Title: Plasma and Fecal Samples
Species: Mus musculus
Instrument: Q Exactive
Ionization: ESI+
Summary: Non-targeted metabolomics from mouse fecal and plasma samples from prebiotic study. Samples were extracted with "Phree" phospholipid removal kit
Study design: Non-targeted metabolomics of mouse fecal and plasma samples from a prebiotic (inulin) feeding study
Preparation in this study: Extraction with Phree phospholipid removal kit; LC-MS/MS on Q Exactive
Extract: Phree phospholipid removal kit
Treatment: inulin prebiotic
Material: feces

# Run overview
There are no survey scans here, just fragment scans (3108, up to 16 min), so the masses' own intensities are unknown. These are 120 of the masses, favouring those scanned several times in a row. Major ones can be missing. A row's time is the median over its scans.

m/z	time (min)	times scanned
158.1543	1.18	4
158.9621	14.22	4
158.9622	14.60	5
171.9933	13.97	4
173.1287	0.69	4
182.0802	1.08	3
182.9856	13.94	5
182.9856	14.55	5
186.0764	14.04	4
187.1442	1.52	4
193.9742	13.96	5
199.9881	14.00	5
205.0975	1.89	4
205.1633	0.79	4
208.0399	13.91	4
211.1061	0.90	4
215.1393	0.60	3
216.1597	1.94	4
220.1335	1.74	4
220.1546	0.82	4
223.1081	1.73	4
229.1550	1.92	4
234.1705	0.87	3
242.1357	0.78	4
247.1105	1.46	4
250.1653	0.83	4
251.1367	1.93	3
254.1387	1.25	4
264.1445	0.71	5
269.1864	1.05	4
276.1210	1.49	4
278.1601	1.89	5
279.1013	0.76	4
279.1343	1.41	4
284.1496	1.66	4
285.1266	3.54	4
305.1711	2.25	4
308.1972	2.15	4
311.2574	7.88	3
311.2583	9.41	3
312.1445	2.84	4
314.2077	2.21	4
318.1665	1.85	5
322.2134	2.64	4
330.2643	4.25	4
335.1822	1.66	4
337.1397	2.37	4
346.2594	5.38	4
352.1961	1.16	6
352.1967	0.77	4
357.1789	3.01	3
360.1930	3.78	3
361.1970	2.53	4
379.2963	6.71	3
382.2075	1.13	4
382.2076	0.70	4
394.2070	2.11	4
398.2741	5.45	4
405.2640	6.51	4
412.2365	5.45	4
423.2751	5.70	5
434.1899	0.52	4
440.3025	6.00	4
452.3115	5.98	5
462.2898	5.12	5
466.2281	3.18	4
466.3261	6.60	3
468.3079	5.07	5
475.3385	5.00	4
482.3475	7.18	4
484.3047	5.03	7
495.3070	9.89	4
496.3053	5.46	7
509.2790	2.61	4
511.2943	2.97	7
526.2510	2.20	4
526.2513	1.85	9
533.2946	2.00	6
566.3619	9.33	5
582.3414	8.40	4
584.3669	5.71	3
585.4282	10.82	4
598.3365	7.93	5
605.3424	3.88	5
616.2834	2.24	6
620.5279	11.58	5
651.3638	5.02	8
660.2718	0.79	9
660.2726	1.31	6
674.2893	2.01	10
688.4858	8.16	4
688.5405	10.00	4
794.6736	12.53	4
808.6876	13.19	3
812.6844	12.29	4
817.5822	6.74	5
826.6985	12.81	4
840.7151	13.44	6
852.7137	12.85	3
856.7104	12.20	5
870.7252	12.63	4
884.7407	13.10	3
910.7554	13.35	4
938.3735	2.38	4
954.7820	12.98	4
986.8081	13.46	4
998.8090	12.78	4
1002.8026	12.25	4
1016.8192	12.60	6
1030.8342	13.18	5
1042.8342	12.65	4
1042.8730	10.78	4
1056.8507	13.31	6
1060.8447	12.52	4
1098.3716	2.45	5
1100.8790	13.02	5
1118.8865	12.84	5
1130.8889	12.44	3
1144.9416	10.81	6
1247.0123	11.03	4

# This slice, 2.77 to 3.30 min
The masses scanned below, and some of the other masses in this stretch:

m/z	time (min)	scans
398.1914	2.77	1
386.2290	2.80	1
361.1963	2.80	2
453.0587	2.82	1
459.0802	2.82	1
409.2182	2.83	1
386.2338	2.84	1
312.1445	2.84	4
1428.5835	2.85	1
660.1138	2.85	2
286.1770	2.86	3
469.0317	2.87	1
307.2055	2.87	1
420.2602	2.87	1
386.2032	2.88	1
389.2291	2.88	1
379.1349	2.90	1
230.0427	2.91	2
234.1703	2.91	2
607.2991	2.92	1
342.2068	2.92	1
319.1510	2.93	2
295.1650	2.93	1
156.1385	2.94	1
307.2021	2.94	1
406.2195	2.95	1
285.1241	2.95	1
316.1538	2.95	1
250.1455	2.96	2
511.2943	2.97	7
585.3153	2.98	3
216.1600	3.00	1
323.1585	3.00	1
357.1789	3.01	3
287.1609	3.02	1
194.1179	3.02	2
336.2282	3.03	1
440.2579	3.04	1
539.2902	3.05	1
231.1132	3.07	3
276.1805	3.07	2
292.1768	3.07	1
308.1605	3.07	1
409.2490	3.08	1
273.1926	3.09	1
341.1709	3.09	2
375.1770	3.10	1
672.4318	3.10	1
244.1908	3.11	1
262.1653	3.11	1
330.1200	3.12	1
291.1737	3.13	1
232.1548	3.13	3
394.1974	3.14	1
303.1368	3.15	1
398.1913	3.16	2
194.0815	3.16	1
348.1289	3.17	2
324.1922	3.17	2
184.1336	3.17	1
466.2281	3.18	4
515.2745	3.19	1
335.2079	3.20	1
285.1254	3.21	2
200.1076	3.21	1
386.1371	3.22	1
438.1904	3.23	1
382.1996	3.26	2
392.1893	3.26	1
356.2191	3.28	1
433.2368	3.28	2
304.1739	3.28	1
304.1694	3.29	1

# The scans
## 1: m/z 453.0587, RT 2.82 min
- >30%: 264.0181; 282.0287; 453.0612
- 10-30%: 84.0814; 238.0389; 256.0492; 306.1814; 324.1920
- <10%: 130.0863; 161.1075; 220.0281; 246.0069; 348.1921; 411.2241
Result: Formula candidates: C18H17N2O10S+, score 0.09. By mass alone: 161.1075 C10H13N2+, 84.0814 C5H10N+.

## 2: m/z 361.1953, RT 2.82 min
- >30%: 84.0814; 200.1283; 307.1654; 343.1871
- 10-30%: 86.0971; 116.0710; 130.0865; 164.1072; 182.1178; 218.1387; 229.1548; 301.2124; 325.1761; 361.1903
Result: C16H29N2O7+; most likely C16H28N2O7 as [M+H]+. No structure assigned. Confidence 0.70. Likely class: Carboxylic acids and derivatives. A better scan would help confirm this.
Peak formulas, by exact mass: 84.0814 = C5H10N+ | 86.0971 = C5H12N+ | 116.0710 = C5H10NO2+ | 130.0865 = C6H12NO2+ | 164.1072 = C10H14NO+ (loss of C6H15NO6) | 182.1178 = C10H16NO2+ (loss of C6H13NO5) | 200.1283 = C10H18NO3+ (loss of C6H11NO4) | 218.1387 = C10H20NO4+ (loss of C6H9NO3) | 229.1548 = C11H21N2O3+ (loss of C5H8O4) | 307.1654 = C16H23N2O4+ (loss of 3 H2O) | 325.1761 = C16H25N2O5+ (loss of 2 H2O) | 343.1871 = C16H27N2O6+ (loss of H2O)

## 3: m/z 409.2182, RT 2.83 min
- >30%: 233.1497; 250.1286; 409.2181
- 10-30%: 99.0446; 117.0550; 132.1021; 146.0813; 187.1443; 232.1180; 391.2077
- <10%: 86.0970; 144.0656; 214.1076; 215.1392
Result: C17H33N2O9+; most likely C17H32N2O9 as [M+H]+. No structure assigned. Confidence 0.87.
Peak formulas, by exact mass: 86.0970 = C5H12N+ | 99.0446 = C5H7O2+ | 117.0550 = C5H9O3+ | 132.1021 = C6H14NO2+ | 144.0656 = C6H10NO3+ | 146.0813 = C6H12NO3+ | 187.1443 = C9H19N2O2+ | 214.1076 = C10H16NO4+ (loss of C7H17NO5) | 215.1392 = C10H19N2O3+ (loss of C7H14O6) | 232.1180 = C10H18NO5+ (loss of C7H15NO4) | 233.1497 = C10H21N2O4+ (loss of C7H12O5) | 250.1286 = C10H20NO6+ (loss of C7H13NO3) | 391.2077 = C17H31N2O8+ (loss of H2O) | 409.2181 = C17H33N2O9+ (precursor)

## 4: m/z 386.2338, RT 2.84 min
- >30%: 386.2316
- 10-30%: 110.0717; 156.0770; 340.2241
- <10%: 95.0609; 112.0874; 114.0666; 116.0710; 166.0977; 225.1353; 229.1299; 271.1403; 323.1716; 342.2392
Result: By mass alone: 166.0977 C8H12N3O+, 156.0770 C6H10N3O2+, 116.0710 C5H10NO2+, 95.0609 C5H7N2+.

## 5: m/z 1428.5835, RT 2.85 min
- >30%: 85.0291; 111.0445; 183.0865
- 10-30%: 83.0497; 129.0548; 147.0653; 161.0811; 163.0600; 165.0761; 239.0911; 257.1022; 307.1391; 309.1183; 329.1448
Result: By mass alone: 129.0548 C6H9O3+, 111.0445 C6H7O2+, 85.0291 C4H5O2+, 83.0497 C5H7O+.

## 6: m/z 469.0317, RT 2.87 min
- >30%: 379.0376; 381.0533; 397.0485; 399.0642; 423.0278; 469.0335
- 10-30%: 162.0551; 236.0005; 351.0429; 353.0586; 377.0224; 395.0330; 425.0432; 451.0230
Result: Formula candidates: C18H11F2N2O11+, score 0.18. Precursor loses H2O to 451.0230, CO2 to 425.0432, CH2O2 to 423.0278, C2H2O3 to 395.0330.

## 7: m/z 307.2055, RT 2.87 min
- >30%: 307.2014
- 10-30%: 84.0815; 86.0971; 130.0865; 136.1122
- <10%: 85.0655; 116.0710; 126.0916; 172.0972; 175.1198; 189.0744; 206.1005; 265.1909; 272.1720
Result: Formula candidates: C14H31N2O3S+, score 0.11. By mass alone: 130.0865 C6H12NO2+, 116.0710 C5H10NO2+, 86.0971 C5H12N+, 85.0655 C5H9O+, 84.0815 C5H10N+.

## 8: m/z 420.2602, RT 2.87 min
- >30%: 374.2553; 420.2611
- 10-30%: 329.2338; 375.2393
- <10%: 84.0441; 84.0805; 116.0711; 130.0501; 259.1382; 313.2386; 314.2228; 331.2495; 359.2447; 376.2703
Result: Formula candidates: C20H38NO8+, score 0.76. If right, neutral C20H37NO8, [M+H]+. If C20H38NO8+: fragment formulas: 376.2703 C19H38NO6+, 375.2393 C19H35O7+, 374.2553 C19H36NO6+, 359.2447 C19H35O6+, 331.2495 C18H35O5+, 329.2338 C18H33O5+, 313.2386 C18H33O4+, 130.0501 C5H8NO3+, 116.0711 C5H10NO2+, 84.0805 C5H10N+, 84.0441 C4H6NO+. Precursor loses CH3NO to 375.2393, CH2O2 to 374.2553.

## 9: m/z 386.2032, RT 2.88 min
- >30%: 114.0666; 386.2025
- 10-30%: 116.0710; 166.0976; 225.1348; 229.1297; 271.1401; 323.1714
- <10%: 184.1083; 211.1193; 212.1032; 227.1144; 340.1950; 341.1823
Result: C16H28N5O6+; most likely C16H27N5O6 as [M+H]+. No structure assigned. Confidence 0.84. Likely class: Carboxylic acids and derivatives.
Peak formulas, by exact mass: 114.0666 = C4H8N3O+ | 116.0710 = C5H10NO2+ | 166.0976 = C8H12N3O+ | 184.1083 = C8H14N3O2+ | 211.1193 = C9H15N4O2+ (loss of C7H13NO4) | 212.1032 = C9H14N3O3+ (loss of C7H14N2O3) | 227.1144 = C9H15N4O3+ (loss of C7H13NO3) | 229.1297 = C9H17N4O3+ (loss of C7H11NO3) | 271.1401 = C11H19N4O4+ (loss of C5H9NO2) | 323.1714 = C15H23N4O4+ (loss of CH5NO2) | 341.1823 = C15H25N4O5+ (loss of CH3NO) | 386.2025 = C16H28N5O6+ (precursor)

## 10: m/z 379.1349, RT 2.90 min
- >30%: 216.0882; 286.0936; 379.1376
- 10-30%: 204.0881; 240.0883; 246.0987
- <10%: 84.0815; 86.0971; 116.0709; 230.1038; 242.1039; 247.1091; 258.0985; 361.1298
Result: C15H19N6O6+; most likely C15H18N6O6 as [M+H]+. No structure assigned. Confidence 0.90.
Peak formulas, by exact mass: 84.0815 = C5H10N+ | 86.0971 = C5H12N+ | 116.0709 = C5H10NO2+ | 216.0882 = C10H10N5O+ (loss of C5H9NO5) | 247.1091 = C13H15N2O3+ (loss of C2H4N4O3) | 286.0936 = C13H12N5O3+ (loss of C2H7NO3) | 379.1376 = C15H19N6O6+ (precursor)
Possible structures for C15H18N6O6 [M+H]+ (probability): COC(=O)NC(C(=O)O)C(O)Cc1c(C)nc2n(C)c3nc[nH]c3c(=O)n12 (in silico) (22%) | other (78%)

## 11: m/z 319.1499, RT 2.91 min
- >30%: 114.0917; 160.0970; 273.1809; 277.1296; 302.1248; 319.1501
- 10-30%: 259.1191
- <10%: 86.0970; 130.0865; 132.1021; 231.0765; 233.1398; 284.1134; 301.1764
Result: Best ion formula, uncertain: C14H19N6O3+. A better scan would help confirm this. Confidence 0.67.
Peak formulas, by exact mass: 86.0970 = C5H12N+ | 114.0917 = C6H12NO+ | 130.0865 = C6H12NO2+ (loss of C8H7N5O) | 132.1021 = C6H14NO2+ (loss of C8H5N5O) | 160.0970 = C7H14NO3+ (loss of C7H5N5) | 231.0765 = C12H11N2O3+ (loss of C2H8N4) | 233.1398 = C12H17N4O+ (loss of C2H2N2O2) | 259.1191 = C13H15N4O2+ (loss of CH4N2O) | 277.1296 = C13H17N4O3+ (loss of CH2N2) | 284.1134 = C14H14N5O2+ (loss of H2O + NH3) | 302.1248 = C14H16N5O3+ (loss of NH3) | 319.1501 = C14H19N6O3+ (precursor)

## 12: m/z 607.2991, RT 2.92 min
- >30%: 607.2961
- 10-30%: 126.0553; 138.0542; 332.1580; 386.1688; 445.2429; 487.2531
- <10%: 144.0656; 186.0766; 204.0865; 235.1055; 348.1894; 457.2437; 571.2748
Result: By mass alone: 144.0656 C6H10NO3+, 126.0553 C6H8NO2+.

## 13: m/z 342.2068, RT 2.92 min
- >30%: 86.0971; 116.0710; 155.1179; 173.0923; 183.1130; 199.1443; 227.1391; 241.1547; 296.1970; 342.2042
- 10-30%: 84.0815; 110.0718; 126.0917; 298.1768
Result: By mass alone: 126.0917 C7H12NO+, 116.0710 C5H10NO2+, 86.0971 C5H12N+, 84.0815 C5H10N+.

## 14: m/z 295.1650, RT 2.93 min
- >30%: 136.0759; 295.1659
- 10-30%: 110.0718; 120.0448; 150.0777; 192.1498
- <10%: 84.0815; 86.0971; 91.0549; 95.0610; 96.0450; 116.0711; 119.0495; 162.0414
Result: Tentatively Ile-Tyr, CCC(C)C(N)C(=O)NC(Cc1ccc(O)cc1)C(=O)O or a related isomer (C15H22N2O4, [M+H]+). A better scan would help confirm this. Confidence 0.68.
Peak formulas, by exact mass: 86.0971 = C5H12N+ | 91.0549 = C7H7+ | 96.0450 = C5H6NO+ (loss of C10H17NO3) | 116.0711 = C5H10NO2+ (loss of C10H13NO2) | 119.0495 = C8H7O+ (loss of C7H16N2O3) | 120.0448 = C7H6NO+ (loss of C8H17NO3) | 136.0759 = C8H10NO+ (loss of C7H13NO3) | 295.1659 = C15H23N2O4+ (precursor)

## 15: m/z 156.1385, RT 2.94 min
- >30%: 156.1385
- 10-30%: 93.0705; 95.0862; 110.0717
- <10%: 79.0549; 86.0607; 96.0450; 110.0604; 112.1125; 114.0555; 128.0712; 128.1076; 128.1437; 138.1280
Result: The ion is C9H18NO+. May be an in-source fragment. Confidence 0.99.
Peak formulas, by exact mass: 79.0549 = C6H7+ | 86.0607 = C4H8NO+ (loss of C5H10) | 93.0705 = C7H9+ | 95.0862 = C7H11+ (loss of C2H7NO) | 112.1125 = C7H14N+ (loss of C2H4O) | 128.1076 = C7H14NO+ (loss of C2H4) | 128.1437 = C8H18N+ (loss of CO) | 138.1280 = C9H16N+ (loss of H2O) | 156.1385 = C9H18NO+ (precursor)

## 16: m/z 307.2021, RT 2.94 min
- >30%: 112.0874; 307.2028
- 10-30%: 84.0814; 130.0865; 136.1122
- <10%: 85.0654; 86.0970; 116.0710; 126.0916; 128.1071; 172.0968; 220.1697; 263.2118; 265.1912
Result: C17H27N2O3+; most likely C17H26N2O3 as [M+H]+. No structure assigned. Confidence 0.98.
Peak formulas, by exact mass: 84.0814 = C5H10N+ | 85.0654 = C5H9O+ | 86.0970 = C5H12N+ | 116.0710 = C5H10NO2+ (loss of C12H17NO) | 126.0916 = C7H12NO+ (loss of C10H15NO2) | 128.1071 = C7H14NO+ (loss of C10H13NO2) | 130.0865 = C6H12NO2+ (loss of C11H15NO) | 136.1122 = C9H14N+ (loss of C8H13NO3) | 172.0968 = C8H14NO3+ (loss of C9H13N) | 220.1697 = C14H22NO+ (loss of C3H5NO2) | 263.2118 = C16H27N2O+ (loss of CO2) | 265.1912 = C15H25N2O2+ (loss of C2H2O) | 307.2028 = C17H27N2O3+ (precursor)
Possible structures for C17H26N2O3 [M+H]+ (probability): CC(=O)NC(CCCCNCCCc1ccccc1)C(=O)O (in silico) (19%) | other (81%)

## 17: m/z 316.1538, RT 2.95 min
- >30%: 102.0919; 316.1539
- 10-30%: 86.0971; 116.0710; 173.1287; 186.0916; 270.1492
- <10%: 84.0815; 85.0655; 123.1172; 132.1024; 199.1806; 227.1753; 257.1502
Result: The ion is C18H22NO4+. Confidence 0.99.
Peak formulas, by exact mass: 84.0815 = C5H10N+ | 85.0655 = C5H9O+ | 86.0971 = C5H12N+ | 102.0919 = C5H12NO+ | 116.0710 = C5H10NO2+ | 123.1172 = C9H15+ (loss of C9H7NO4) | 132.1024 = C6H14NO2+ (loss of C12H8O2) | 186.0916 = C12H12NO+ (loss of C6H10O3) | 270.1492 = C17H20NO2+ (loss of CH2O2) | 316.1539 = C18H22NO4+ (precursor)

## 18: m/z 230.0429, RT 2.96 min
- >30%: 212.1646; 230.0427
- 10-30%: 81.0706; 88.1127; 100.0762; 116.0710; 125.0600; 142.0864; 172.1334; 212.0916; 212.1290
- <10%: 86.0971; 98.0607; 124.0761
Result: Best ion formula, uncertain: C10H9NNaO4+. Another ion of the same compound would help confirm this.

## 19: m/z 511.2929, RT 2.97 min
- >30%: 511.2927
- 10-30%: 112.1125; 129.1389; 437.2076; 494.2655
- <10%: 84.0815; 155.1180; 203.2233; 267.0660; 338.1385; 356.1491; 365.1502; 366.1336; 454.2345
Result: Formula candidates: C28H39N4O5+, score 0.41; C27H44ClN2O5+, score 0.09. Precursor loses NH3 to 494.2655. By mass alone: 129.1389 C7H17N2+, 112.1125 C7H14N+, 84.0815 C5H10N+.

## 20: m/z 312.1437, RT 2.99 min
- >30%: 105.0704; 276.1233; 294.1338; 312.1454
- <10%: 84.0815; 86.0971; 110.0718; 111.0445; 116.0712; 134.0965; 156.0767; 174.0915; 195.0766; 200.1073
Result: C15H22NO6+; most likely C15H21NO6 as [M+H]+. No structure assigned. Confidence 0.86.
Peak formulas, by exact mass: 84.0815 = C5H10N+ | 86.0971 = C5H12N+ | 105.0704 = C8H9+ | 111.0445 = C6H7O2+ | 116.0712 = C5H10NO2+ (loss of C10H12O4) | 134.0965 = C9H12N+ (loss of C6H10O6) | 200.1073 = C13H14NO+ | 276.1233 = C15H18NO4+ (loss of 2 H2O) | 294.1338 = C15H20NO5+ (loss of H2O) | 312.1454 = C15H22NO6+ (precursor)

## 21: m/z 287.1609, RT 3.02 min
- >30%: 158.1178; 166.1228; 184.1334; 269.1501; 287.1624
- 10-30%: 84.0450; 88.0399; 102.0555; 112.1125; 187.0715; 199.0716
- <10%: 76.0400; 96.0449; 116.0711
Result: The ion is C13H23N2O5+. Confidence 0.96. Likely class: Carboxylic acids and derivatives.
Peak formulas, by exact mass: 76.0400 = C2H6NO2+ | 84.0450 = C4H6NO+ | 88.0399 = C3H6NO2+ (loss of C10H17NO3) | 96.0449 = C5H6NO+ (loss of C8H17NO4) | 102.0555 = C4H8NO2+ (loss of C9H15NO3) | 112.1125 = C7H14N+ (loss of C6H9NO5) | 116.0711 = C5H10NO2+ (loss of C8H13NO3) | 158.1178 = C8H16NO2+ (loss of C5H7NO3) | 166.1228 = C10H16NO+ (loss of C3H7NO4) | 184.1334 = C10H18NO2+ (loss of C3H5NO3) | 187.0715 = C7H11N2O4+ (loss of C6H12O) | 199.0716 = C8H11N2O4+ (loss of C5H12O) | 269.1501 = C13H21N2O4+ (loss of H2O) | 287.1624 = C13H23N2O5+ (precursor)

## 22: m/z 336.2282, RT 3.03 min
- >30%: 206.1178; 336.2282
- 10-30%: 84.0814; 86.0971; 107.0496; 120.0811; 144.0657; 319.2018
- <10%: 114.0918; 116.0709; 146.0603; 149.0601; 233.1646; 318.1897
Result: C18H30N3O3+; most likely C18H29N3O3 as [M+H]+. No structure assigned. Confidence 0.75.
Peak formulas, by exact mass: 84.0814 = C5H10N+ | 86.0971 = C5H12N+ | 107.0496 = C7H7O+ | 114.0918 = C6H12NO+ | 116.0709 = C5H10NO2+ | 120.0811 = C8H10N+ | 144.0657 = C6H10NO3+ (loss of C12H20N2) | 146.0603 = C9H8NO+ (loss of C9H22N2O2) | 149.0601 = C9H9O2+ (loss of C9H21N3O) | 206.1178 = C12H16NO2+ (loss of C6H14N2O) | 233.1646 = C14H21N2O+ (loss of C4H9NO2) | 319.2018 = C18H27N2O3+ (loss of NH3) | 336.2282 = C18H30N3O3+ (precursor)

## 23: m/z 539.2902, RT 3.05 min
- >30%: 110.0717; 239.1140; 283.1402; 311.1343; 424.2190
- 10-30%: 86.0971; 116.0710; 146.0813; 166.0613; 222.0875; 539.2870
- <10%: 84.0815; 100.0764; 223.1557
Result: By mass alone: 146.0813 C6H12NO3+, 116.0710 C5H10NO2+, 100.0764 C5H10NO+, 86.0971 C5H12N+, 84.0815 C5H10N+.

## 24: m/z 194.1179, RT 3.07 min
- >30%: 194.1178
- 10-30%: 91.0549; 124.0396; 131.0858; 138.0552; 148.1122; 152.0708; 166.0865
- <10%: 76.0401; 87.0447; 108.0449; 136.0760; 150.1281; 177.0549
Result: The ion is C11H16NO2+. Confidence 1.00.
Peak formulas, by exact mass: 76.0401 = C2H6NO2+ (loss of C9H10) | 87.0447 = C4H7O2+ (loss of C7H9N) | 91.0549 = C7H7+ (loss of C4H9NO2) | 108.0449 = C6H6NO+ (loss of C5H10O) | 124.0396 = C6H6NO2+ (loss of C5H10) | 131.0858 = C10H11+ (loss of CH5NO2) | 136.0760 = C8H10NO+ (loss of C3H6O) | 138.0552 = C7H8NO2+ (loss of C4H8) | 148.1122 = C10H14N+ (loss of CH2O2) | 150.1281 = C10H16N+ (loss of CO2) | 152.0708 = C8H10NO2+ (loss of C3H6) | 166.0865 = C9H12NO2+ (loss of C2H4) | 194.1178 = C11H16NO2+ (precursor)

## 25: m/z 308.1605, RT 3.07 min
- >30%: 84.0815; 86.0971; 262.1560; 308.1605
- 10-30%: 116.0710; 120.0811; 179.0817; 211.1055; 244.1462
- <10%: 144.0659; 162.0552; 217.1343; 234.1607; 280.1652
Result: Best ion formula, uncertain: C15H22N3O4+. Another ion of the same compound would help confirm this. Confidence 0.71.
Peak formulas, by exact mass: 84.0815 = C5H10N+ | 86.0971 = C5H12N+ | 116.0710 = C5H10NO2+ (loss of C10H12N2O2) | 120.0811 = C8H10N+ (loss of C7H12N2O4) | 144.0659 = C6H10NO3+ (loss of C9H12N2O) | 162.0552 = C9H8NO2+ (loss of C6H14N2O2) | 179.0817 = C9H11N2O2+ (loss of C6H11NO2) | 217.1343 = C13H17N2O+ (loss of C2H5NO3) | 234.1607 = C13H20N3O+ (loss of C2H2O3) | 244.1462 = C14H18N3O+ (loss of CH2O2 + H2O) | 262.1560 = C14H20N3O2+ (loss of CH2O2) | 280.1652 = C14H22N3O3+ (loss of CO) | 308.1605 = C15H22N3O4+ (precursor)

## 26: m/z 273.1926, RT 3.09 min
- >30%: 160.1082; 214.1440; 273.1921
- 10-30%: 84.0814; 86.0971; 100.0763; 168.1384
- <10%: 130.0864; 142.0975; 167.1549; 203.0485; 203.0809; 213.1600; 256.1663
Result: C12H25N4O3+; most likely C12H24N4O3 as [M+H]+. No structure assigned. Confidence 0.95. Likely class: Carboxylic acids and derivatives.
Peak formulas, by exact mass: 84.0814 = C5H10N+ (loss of C7H15N3O3) | 86.0971 = C5H12N+ (loss of C7H13N3O3) | 100.0763 = C5H10NO+ (loss of C7H15N3O2) | 130.0864 = C6H12NO2+ (loss of C6H13N3O) | 142.0975 = C6H12N3O+ (loss of C6H13NO2) | 160.1082 = C6H14N3O2+ (loss of C6H11NO) | 167.1549 = C10H19N2+ (loss of C2H6N2O3) | 168.1384 = C10H18NO+ (loss of C2H7N3O2) | 213.1600 = C11H21N2O2+ (loss of CH4N2O) | 214.1440 = C11H20NO3+ (loss of CH5N3) | 256.1663 = C12H22N3O3+ (loss of NH3) | 273.1921 = C12H25N4O3+ (precursor)
Possible structures for C12H24N4O3 [M+H]+ (probability): CCC(C)C(NC(=O)CCCCNC(=N)N)C(=O)O (in silico) (18%) | CC(C)CC(NC(=O)CCCCNC(=N)N)C(=O)O (in silico) (4%) | other (78%)

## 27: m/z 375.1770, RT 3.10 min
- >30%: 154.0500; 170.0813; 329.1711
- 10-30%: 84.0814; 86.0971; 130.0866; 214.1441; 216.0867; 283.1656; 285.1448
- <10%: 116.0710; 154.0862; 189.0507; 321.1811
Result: The ion is C16H27N2O8+. Confidence 0.97. Likely class: Carboxylic acids and derivatives.
Peak formulas, by exact mass: 84.0814 = C5H10N+ | 86.0971 = C5H12N+ | 116.0710 = C5H10NO2+ | 130.0866 = C6H12NO2+ | 154.0500 = C7H8NO3+ | 154.0862 = C8H12NO2+ | 170.0813 = C8H12NO3+ | 189.0507 = C6H9N2O5+ (loss of C10H18O3) | 214.1441 = C11H20NO3+ (loss of C5H7NO5) | 216.0867 = C9H14NO5+ (loss of C7H13NO3) | 283.1656 = C14H23N2O4+ (loss of C2H4O4) | 285.1448 = C13H21N2O5+ (loss of C3H6O3) | 329.1711 = C15H25N2O6+ (loss of CH2O2)

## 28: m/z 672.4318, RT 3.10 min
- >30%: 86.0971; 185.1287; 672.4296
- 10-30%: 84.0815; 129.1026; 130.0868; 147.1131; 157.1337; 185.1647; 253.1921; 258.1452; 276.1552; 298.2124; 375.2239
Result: C31H58N7O9+; most likely C31H57N7O9 as [M+H]+. No structure assigned. Confidence 0.96. Likely class: Carboxylic acids and derivatives.
Peak formulas, by exact mass: 84.0815 = C5H10N+ | 86.0971 = C5H12N+ | 129.1026 = C6H13N2O+ | 130.0868 = C6H12NO2+ | 147.1131 = C6H15N2O2+ | 157.1337 = C8H17N2O+ | 185.1287 = C9H17N2O2+ | 185.1647 = C10H21N2O+ | 253.1921 = C14H25N2O2+ | 258.1452 = C11H20N3O4+ | 276.1552 = C11H22N3O5+ | 298.2124 = C15H28N3O3+ | 375.2239 = C16H31N4O6+ | 672.4296 = C31H58N7O9+ (precursor)

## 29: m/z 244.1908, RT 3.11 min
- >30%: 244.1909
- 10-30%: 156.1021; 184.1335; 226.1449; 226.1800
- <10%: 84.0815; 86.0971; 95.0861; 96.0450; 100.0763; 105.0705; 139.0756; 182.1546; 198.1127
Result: C13H26NO3+; most likely C13H25NO3 as [M+H]+. No structure assigned. Confidence 0.93.
Peak formulas, by exact mass: 84.0815 = C5H10N+ (loss of C8H16O3) | 86.0971 = C5H12N+ (loss of C8H14O3) | 95.0861 = C7H11+ (loss of C6H15NO3) | 96.0450 = C5H6NO+ | 100.0763 = C5H10NO+ (loss of C8H16O2) | 105.0705 = C8H9+ | 156.1021 = C8H14NO2+ (loss of C5H12O) | 182.1546 = C11H20NO+ (loss of C2H6O2) | 184.1335 = C10H18NO2+ (loss of C3H8O) | 226.1800 = C13H24NO2+ (loss of H2O) | 244.1909 = C13H26NO3+ (precursor)

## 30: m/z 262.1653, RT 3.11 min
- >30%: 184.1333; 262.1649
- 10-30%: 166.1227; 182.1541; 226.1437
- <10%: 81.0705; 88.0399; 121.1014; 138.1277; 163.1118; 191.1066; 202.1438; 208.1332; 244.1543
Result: The ion is C12H24NO5+. Confidence 1.00.
Peak formulas, by exact mass: 88.0399 = C3H6NO2+ (loss of C9H18O3) | 166.1227 = C10H16NO+ | 182.1541 = C11H20NO+ (loss of CH4O4) | 184.1333 = C10H18NO2+ (loss of C2H6O3) | 202.1438 = C10H20NO3+ (loss of C2H4O2) | 208.1332 = C12H18NO2+ (loss of 3 H2O) | 226.1437 = C12H20NO3+ (loss of 2 H2O) | 244.1543 = C12H22NO4+ (loss of H2O) | 262.1649 = C12H24NO5+ (precursor)

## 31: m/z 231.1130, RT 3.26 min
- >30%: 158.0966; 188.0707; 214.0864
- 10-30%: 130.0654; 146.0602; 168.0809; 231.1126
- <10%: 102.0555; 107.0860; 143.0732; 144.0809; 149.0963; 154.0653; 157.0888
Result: Tetrahydroharman-3-carboxylic acid, C13H14N2O2, [M+H]+, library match (level 2). SMILES CC1NC(C(=O)O)Cc2c1[nH]c1ccccc21.
Peak formulas, by exact mass: 102.0555 = C4H8NO2+ (loss of C9H7N) | 130.0654 = C9H8N+ indolylmethyl (quinolinium) | 144.0809 = C10H10N+ (loss of C3H5NO2) | 146.0602 = C9H8NO+ (loss of C4H7NO) | 154.0653 = C11H8N+ (loss of C2H7NO2) | 158.0966 = C11H12N+ (loss of C2H3NO2) | 168.0809 = C12H10N+ (loss of CH5NO2) | 188.0707 = C11H10NO2+ (loss of C2H5N) | 214.0864 = C13H12NO2+ (loss of NH3) | 231.1126 = C13H15N2O2+ (precursor)

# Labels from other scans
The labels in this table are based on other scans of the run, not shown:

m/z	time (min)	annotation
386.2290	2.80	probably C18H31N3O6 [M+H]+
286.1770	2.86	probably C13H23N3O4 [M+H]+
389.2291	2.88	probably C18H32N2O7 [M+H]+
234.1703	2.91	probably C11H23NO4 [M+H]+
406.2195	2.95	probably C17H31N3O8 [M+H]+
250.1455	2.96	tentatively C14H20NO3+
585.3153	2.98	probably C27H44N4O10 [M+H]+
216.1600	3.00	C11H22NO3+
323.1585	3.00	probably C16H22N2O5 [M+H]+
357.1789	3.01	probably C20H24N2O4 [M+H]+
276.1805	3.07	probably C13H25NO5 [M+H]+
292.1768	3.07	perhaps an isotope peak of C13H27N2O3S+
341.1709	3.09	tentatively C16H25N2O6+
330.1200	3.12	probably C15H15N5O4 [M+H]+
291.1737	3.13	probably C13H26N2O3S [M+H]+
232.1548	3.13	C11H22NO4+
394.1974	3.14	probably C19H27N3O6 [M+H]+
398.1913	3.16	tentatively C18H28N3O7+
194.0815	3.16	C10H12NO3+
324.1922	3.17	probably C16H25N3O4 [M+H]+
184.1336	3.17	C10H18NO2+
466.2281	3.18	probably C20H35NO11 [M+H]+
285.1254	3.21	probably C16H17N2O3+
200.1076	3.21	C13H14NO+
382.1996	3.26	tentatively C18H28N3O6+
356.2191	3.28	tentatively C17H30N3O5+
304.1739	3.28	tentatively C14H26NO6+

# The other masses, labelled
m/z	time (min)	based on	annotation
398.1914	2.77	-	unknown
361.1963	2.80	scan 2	probably C16H28N2O7 [M+H]+
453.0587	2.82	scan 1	unknown
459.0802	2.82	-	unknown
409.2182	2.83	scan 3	probably C17H32N2O9 [M+H]+
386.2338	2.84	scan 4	unknown
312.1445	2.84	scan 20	probably C15H21NO6 [M+H]+
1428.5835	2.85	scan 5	unknown
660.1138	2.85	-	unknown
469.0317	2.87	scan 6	unknown
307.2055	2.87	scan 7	unknown
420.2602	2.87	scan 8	unknown
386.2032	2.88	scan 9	probably C16H27N5O6 [M+H]+
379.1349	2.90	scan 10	probably C15H18N6O6 [M+H]+
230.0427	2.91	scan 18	tentatively C10H9NNaO4+
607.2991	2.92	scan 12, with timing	probably [M+Na]+ of the molecule that gives 585.3153 (C27H44N4O10)
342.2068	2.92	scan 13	unknown
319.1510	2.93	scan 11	tentatively C14H19N6O3+
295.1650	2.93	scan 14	tentatively Ile-Tyr or an isomer, C15H22N2O4 [M+H]+
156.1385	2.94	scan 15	C9H18NO+
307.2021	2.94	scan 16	probably C17H26N2O3 [M+H]+
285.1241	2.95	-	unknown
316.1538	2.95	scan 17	C18H22NO4+
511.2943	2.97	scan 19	unknown
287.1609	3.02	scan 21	C13H23N2O5+
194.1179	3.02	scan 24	C11H16NO2+
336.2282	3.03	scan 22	probably C18H29N3O3 [M+H]+
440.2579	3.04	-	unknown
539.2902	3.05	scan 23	unknown
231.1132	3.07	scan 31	putatively Tetrahydroharman-3-carboxylic acid, C13H14N2O2 [M+H]+
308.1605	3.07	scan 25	tentatively C15H22N3O4+
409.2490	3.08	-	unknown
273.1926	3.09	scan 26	probably C12H24N4O3 [M+H]+
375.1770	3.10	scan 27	C16H27N2O8+
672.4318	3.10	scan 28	probably C31H57N7O9 [M+H]+
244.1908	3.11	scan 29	probably C13H25NO3 [M+H]+
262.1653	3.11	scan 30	C12H24NO5+
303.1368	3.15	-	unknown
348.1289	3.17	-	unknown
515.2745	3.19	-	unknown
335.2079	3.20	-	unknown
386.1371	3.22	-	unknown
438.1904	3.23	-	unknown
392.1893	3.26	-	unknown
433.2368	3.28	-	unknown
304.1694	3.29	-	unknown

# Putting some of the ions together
- At 2.98 min, 2 masses probably come from one molecule, C27H44N4O10: 585.3153 [M+H]+ and 607.2991 [M+Na]+.